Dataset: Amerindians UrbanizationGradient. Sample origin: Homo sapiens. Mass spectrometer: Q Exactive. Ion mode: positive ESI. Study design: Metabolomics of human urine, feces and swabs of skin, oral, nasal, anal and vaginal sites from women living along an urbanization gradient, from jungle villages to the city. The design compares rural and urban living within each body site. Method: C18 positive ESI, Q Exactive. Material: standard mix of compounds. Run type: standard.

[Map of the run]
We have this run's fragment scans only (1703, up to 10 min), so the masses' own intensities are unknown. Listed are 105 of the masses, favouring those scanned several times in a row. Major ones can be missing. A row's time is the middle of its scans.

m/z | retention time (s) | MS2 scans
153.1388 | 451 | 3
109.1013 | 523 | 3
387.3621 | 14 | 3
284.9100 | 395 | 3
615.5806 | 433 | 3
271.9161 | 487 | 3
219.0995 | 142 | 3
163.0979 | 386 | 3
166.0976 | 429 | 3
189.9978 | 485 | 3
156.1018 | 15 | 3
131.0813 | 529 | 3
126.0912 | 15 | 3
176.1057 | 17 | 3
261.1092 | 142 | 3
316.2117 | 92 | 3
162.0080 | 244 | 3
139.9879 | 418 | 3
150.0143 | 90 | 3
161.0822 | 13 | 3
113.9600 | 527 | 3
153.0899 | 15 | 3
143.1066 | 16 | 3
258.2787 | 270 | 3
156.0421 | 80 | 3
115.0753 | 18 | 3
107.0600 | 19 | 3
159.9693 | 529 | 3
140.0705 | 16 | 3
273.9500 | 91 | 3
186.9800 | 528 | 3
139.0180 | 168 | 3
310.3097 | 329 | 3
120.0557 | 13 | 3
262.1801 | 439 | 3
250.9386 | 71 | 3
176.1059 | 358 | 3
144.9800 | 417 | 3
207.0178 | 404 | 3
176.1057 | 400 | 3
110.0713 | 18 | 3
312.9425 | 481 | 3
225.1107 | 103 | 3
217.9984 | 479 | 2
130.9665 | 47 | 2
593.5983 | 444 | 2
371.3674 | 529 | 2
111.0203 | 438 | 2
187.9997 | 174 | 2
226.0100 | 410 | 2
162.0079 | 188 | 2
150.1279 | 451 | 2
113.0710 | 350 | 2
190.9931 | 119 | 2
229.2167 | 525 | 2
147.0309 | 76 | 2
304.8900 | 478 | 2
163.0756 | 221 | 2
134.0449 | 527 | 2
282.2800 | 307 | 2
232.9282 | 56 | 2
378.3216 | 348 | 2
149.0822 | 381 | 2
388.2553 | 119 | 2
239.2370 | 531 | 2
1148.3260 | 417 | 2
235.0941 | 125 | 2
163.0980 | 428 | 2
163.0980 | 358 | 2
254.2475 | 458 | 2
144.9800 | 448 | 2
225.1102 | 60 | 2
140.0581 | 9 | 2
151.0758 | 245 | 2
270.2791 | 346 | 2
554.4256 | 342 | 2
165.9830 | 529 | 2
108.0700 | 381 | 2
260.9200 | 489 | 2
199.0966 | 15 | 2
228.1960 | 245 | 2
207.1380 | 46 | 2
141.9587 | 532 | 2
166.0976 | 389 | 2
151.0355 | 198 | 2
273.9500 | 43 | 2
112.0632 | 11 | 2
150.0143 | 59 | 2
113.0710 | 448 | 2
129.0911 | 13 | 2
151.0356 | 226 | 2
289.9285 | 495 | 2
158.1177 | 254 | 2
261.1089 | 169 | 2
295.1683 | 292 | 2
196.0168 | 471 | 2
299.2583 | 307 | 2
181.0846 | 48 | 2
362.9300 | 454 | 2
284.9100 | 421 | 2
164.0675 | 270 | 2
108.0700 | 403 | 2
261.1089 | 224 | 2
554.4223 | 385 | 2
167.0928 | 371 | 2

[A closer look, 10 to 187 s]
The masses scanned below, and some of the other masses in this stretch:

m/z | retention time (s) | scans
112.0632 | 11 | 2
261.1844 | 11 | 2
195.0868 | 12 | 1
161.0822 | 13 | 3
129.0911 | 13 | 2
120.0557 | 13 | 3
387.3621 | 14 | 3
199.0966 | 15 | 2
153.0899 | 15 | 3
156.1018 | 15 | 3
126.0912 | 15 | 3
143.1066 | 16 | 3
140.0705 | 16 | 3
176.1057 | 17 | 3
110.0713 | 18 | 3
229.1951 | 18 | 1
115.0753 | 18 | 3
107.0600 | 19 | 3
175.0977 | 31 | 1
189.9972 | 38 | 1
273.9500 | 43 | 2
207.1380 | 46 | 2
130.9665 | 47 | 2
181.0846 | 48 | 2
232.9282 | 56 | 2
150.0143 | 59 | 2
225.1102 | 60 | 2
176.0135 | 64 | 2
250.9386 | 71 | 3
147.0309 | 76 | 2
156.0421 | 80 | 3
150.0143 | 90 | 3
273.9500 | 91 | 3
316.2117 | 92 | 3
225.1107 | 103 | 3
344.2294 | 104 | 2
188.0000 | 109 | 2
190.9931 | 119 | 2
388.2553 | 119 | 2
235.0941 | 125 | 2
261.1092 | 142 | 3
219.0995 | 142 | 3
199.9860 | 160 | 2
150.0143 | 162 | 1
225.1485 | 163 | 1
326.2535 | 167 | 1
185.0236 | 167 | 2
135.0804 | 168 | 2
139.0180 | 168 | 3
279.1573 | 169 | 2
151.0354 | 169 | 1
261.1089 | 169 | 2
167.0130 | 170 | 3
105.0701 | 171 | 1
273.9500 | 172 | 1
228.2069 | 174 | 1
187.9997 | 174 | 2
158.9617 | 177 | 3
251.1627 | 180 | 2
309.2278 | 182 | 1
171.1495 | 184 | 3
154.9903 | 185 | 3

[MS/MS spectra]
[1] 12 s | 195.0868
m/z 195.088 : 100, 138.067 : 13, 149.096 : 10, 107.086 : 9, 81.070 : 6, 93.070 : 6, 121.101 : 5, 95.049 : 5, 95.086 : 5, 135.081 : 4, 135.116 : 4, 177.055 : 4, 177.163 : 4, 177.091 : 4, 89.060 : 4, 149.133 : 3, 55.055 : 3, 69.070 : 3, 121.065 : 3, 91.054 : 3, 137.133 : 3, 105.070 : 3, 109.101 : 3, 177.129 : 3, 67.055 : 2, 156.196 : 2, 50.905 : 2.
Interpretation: Small ions: 138.067 C6H8N3O+, 89.060 C4H9O2+.

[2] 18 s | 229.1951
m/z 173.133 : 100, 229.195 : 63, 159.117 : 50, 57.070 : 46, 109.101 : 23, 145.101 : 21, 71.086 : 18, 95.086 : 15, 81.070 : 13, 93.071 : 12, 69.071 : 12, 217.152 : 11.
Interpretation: The ion is C17H25+.
Assigned peaks:
  229.195: precursor
  173.133: C13H17+
  159.117: C12H15+
  145.101: C11H13+
  109.101: C8H13+
  95.086: C7H11+
  93.071: C7H9+
  81.070: C6H9+
  71.086: C5H11+
  69.071: C5H9+
  57.070: C4H9+

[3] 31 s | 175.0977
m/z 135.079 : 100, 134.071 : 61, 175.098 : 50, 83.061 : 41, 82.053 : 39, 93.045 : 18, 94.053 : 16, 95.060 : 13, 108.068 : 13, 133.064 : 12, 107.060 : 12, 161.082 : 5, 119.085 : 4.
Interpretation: The ion is C9H11N4+.
Assigned peaks:
  175.098: precursor
  161.082: C8H9N4+
  135.079: C7H9N3+•
  134.071: C7H8N3+
  133.064: C7H7N3+•
  108.068: C6H8N2+•
  107.060: C6H7N2+
  95.060: C5H7N2+
  94.053: C5H6N2+•
  93.045: C5H5N2+
  83.061: C4H7N2+

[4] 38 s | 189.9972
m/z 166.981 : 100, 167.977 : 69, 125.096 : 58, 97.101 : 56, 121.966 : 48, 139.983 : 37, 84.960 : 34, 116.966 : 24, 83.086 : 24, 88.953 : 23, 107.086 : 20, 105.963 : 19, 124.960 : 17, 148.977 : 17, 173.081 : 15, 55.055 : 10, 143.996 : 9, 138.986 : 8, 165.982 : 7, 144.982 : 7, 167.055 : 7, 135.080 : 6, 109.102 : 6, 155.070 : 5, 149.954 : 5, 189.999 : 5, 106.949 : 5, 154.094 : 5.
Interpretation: Reads as inorganic or metal-containing ion.

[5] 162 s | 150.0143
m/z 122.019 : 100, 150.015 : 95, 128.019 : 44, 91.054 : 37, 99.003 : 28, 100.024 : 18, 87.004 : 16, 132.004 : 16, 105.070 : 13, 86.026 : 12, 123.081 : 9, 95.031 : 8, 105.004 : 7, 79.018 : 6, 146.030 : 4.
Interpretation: Mass differences fit H2O to 132.004, CO to 122.019. Small ions: 79.018 C5H3O+.

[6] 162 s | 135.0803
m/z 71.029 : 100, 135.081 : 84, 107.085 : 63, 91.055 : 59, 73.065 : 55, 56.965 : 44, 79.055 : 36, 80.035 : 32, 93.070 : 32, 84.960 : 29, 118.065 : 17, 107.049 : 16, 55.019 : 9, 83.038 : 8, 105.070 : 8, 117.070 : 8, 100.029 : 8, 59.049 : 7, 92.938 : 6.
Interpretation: The ion is C9H11O+.

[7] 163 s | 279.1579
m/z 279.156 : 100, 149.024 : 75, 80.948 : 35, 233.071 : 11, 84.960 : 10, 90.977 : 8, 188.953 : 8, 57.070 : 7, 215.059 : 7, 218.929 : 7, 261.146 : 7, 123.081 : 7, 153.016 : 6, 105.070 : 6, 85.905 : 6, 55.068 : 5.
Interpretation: Small ions: 105.070 C8H9+, 57.070 C4H9+.

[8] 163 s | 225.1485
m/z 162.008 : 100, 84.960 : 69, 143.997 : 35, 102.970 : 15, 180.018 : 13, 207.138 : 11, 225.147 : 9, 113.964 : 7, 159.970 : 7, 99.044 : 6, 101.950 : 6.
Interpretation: Best ion formula, uncertain: C13H21O3+. This scan alone may not settle the call. Much of the strong signal is not assigned to this ion.

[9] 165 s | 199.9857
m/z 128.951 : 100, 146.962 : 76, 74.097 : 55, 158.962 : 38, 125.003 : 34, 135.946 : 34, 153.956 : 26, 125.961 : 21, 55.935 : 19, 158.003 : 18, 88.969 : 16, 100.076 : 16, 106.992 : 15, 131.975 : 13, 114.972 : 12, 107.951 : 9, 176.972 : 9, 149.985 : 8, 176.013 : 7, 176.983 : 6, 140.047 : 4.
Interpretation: Reads as inorganic or metal-containing ion.

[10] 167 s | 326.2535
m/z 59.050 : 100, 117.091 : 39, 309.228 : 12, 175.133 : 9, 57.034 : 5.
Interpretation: [M+NH4]+ of C15H32O6, probably PPG (5), CC(O)COC(C)COC(C)COC(C)COC(C)CO. Likely class: Organooxygen compounds.
Assigned peaks:
  309.228: C15H33O6+
  175.133: C9H19O3+
  117.091: C6H13O2+
  59.050: C3H7O+
  57.034: C3H5O+
Ranked candidates for C15H32O6 [M+NH4]+:
  PPG (5), CC(O)COC(C)COC(C)COC(C)COC(C)CO (0.71)
  OCCCOCCCOCCCOCCCOCCCO (0.09)
  CC(O)COCC(C)OC(C)COCC(C)OC(C)CO (0.03)
  something else (0.17)

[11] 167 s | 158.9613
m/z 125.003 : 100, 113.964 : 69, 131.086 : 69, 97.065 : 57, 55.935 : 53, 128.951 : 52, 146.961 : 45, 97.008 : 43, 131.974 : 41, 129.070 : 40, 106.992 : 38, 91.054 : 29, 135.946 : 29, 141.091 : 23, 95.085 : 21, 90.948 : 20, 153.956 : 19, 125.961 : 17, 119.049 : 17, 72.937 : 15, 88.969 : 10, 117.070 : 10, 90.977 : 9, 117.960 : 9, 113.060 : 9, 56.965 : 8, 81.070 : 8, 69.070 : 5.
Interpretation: Reads as iron adduct ion (FeC3H5NO3+).

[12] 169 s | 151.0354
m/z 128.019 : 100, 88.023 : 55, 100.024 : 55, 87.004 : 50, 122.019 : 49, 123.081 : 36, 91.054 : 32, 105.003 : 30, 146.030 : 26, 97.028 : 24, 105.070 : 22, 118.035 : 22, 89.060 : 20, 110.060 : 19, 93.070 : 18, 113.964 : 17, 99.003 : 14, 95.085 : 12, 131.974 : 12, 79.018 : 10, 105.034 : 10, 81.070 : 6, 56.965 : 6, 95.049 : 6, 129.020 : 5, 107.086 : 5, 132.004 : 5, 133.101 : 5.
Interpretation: Reads as magnesium adduct ion (MgC5H7N2O2+).

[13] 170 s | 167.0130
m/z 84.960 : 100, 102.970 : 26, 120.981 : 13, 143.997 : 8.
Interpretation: Reads as inorganic or metal-containing ion.

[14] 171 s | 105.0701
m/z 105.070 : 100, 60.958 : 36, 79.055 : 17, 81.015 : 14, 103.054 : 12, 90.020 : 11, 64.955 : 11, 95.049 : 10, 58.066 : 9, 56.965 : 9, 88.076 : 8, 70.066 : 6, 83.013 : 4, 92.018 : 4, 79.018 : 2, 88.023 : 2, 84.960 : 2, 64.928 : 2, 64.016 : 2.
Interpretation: Small ions: 103.054 C8H7+, 79.055 C6H7+.

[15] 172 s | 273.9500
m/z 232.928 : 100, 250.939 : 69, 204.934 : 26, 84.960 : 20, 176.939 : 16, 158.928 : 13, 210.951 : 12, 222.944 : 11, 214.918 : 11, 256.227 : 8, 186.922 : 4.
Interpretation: Reads as inorganic or metal-containing ion.

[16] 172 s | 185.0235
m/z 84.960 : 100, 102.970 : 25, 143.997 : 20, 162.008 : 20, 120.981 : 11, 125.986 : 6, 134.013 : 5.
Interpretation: Reads as calcium adduct ion (CaC5H9N2O3+).

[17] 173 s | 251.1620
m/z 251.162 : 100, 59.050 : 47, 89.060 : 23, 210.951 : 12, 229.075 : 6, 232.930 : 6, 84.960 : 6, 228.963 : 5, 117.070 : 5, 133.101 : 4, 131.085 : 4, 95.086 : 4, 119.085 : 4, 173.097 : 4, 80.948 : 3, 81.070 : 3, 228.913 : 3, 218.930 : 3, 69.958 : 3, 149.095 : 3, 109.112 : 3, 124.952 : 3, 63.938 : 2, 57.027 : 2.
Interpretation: Ion C13H24NaO3+, likely [M+Na]+ of C13H24O3; structure open. Another ion of the same compound would help confirm this.
Assigned peaks:
  251.162: precursor
  149.095: C10H13O+
  133.101: C10H13+
  131.085: C10H11+
  119.085: C9H11+
  117.070: C9H9+
  95.086: C7H11+
  81.070: C6H9+
  59.050: C3H7O+

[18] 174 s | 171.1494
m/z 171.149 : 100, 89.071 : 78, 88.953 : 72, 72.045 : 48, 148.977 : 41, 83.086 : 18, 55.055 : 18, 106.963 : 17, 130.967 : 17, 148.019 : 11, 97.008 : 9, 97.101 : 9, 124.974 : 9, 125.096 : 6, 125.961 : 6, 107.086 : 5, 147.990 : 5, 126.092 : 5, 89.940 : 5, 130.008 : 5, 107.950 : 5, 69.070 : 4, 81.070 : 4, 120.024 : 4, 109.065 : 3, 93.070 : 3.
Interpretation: Ion C9H19N2O+, likely [M+H]+ of C9H18N2O; structure open.

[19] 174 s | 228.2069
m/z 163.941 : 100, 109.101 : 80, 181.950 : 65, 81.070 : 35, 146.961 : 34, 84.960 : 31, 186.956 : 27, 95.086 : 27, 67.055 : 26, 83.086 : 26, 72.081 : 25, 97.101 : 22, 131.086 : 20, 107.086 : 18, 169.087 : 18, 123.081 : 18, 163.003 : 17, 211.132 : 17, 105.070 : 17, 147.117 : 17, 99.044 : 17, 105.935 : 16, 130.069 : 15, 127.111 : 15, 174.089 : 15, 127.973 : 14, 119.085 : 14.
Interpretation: Best ion formula, uncertain: C12H26N3O+. This scan alone may not settle the call.

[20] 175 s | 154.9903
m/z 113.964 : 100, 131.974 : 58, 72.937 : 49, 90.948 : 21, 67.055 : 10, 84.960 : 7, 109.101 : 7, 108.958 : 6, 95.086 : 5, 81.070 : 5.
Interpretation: Reads as inorganic or metal-containing ion.

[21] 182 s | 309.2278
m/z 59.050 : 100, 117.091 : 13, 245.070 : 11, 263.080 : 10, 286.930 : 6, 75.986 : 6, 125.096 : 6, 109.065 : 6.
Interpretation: Ion C15H33O6+, likely [M+H]+ of C15H32O6; structure open.
Assigned peaks:
  125.096: C8H13O+
  117.091: C6H13O2+
  109.065: C7H9O+
  59.050: C3H7O+
Ranked candidates for C15H32O6 [M+H]+:
  PPG (5), CC(O)COC(C)COC(C)COC(C)COC(C)CO (0.28)
  CC(O)COCC(C)OC(C)COCC(C)OC(C)CO (0.08)
  CC(O)COC(C)COCC(C)OCC(C)OCC(C)O (0.04)
  OCCCOCCCOCCCOCCCOCCCO (0.03)
  something else (0.57)

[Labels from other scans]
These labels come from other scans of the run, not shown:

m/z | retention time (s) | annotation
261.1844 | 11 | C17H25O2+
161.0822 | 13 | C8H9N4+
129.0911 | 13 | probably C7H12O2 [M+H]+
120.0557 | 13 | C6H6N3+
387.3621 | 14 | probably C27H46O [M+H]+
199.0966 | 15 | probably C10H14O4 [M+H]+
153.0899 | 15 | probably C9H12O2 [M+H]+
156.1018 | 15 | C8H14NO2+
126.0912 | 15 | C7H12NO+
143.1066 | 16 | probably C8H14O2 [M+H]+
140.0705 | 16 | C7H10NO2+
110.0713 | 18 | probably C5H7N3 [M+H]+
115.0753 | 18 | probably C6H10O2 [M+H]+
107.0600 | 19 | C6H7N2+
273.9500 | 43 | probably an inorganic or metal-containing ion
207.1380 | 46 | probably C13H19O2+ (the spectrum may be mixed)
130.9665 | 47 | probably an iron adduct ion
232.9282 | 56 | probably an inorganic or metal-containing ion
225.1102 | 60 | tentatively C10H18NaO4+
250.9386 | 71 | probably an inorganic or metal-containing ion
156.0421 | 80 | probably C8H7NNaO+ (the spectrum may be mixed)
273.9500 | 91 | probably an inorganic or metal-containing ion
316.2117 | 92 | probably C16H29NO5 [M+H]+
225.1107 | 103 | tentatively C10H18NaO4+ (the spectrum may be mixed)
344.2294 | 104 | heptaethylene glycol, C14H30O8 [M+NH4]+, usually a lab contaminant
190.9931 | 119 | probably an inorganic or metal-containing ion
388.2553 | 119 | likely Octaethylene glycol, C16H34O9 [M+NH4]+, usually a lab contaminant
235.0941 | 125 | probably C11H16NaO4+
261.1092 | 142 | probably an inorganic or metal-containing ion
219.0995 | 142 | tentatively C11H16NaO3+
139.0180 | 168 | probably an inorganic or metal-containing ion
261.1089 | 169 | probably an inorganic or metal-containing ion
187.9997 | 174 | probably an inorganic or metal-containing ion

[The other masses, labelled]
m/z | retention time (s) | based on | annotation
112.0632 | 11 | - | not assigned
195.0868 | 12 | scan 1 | not assigned
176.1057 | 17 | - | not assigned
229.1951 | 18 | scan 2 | C17H25+
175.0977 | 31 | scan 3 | C9H11N4+
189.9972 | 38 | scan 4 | probably an inorganic or metal-containing ion
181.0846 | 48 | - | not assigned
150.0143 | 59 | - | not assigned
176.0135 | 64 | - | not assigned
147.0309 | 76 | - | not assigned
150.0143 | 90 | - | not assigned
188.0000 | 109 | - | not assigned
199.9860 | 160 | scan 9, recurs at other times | probably an inorganic or metal-containing ion (perhaps background, or a peak's tail)
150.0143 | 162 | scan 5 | not assigned
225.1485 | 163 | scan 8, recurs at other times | tentatively C13H21O3+ (the spectrum may be mixed) (perhaps background, or a peak's tail)
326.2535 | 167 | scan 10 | likely PPG (5), C15H32O6 [M+NH4]+, usually a lab contaminant
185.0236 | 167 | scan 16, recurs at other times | probably a calcium adduct ion (perhaps background, or a peak's tail)
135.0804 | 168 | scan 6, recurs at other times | probably C9H11O+ (perhaps background, or a peak's tail)
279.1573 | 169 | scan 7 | not assigned
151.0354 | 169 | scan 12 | probably a magnesium adduct ion
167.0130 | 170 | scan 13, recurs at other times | probably an inorganic or metal-containing ion (perhaps background, or a peak's tail)
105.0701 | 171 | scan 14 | not assigned
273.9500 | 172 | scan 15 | probably an inorganic or metal-containing ion
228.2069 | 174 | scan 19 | tentatively C12H26N3O+
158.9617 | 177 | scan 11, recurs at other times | probably an iron adduct ion (perhaps background, or a peak's tail)
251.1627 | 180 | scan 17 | probably C13H24O3 [M+Na]+
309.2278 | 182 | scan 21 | probably C15H32O6 [M+H]+
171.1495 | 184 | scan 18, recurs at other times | probably C9H18N2O [M+H]+ (perhaps background, or a peak's tail)
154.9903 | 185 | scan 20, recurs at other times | probably an inorganic or metal-containing ion (perhaps background, or a peak's tail)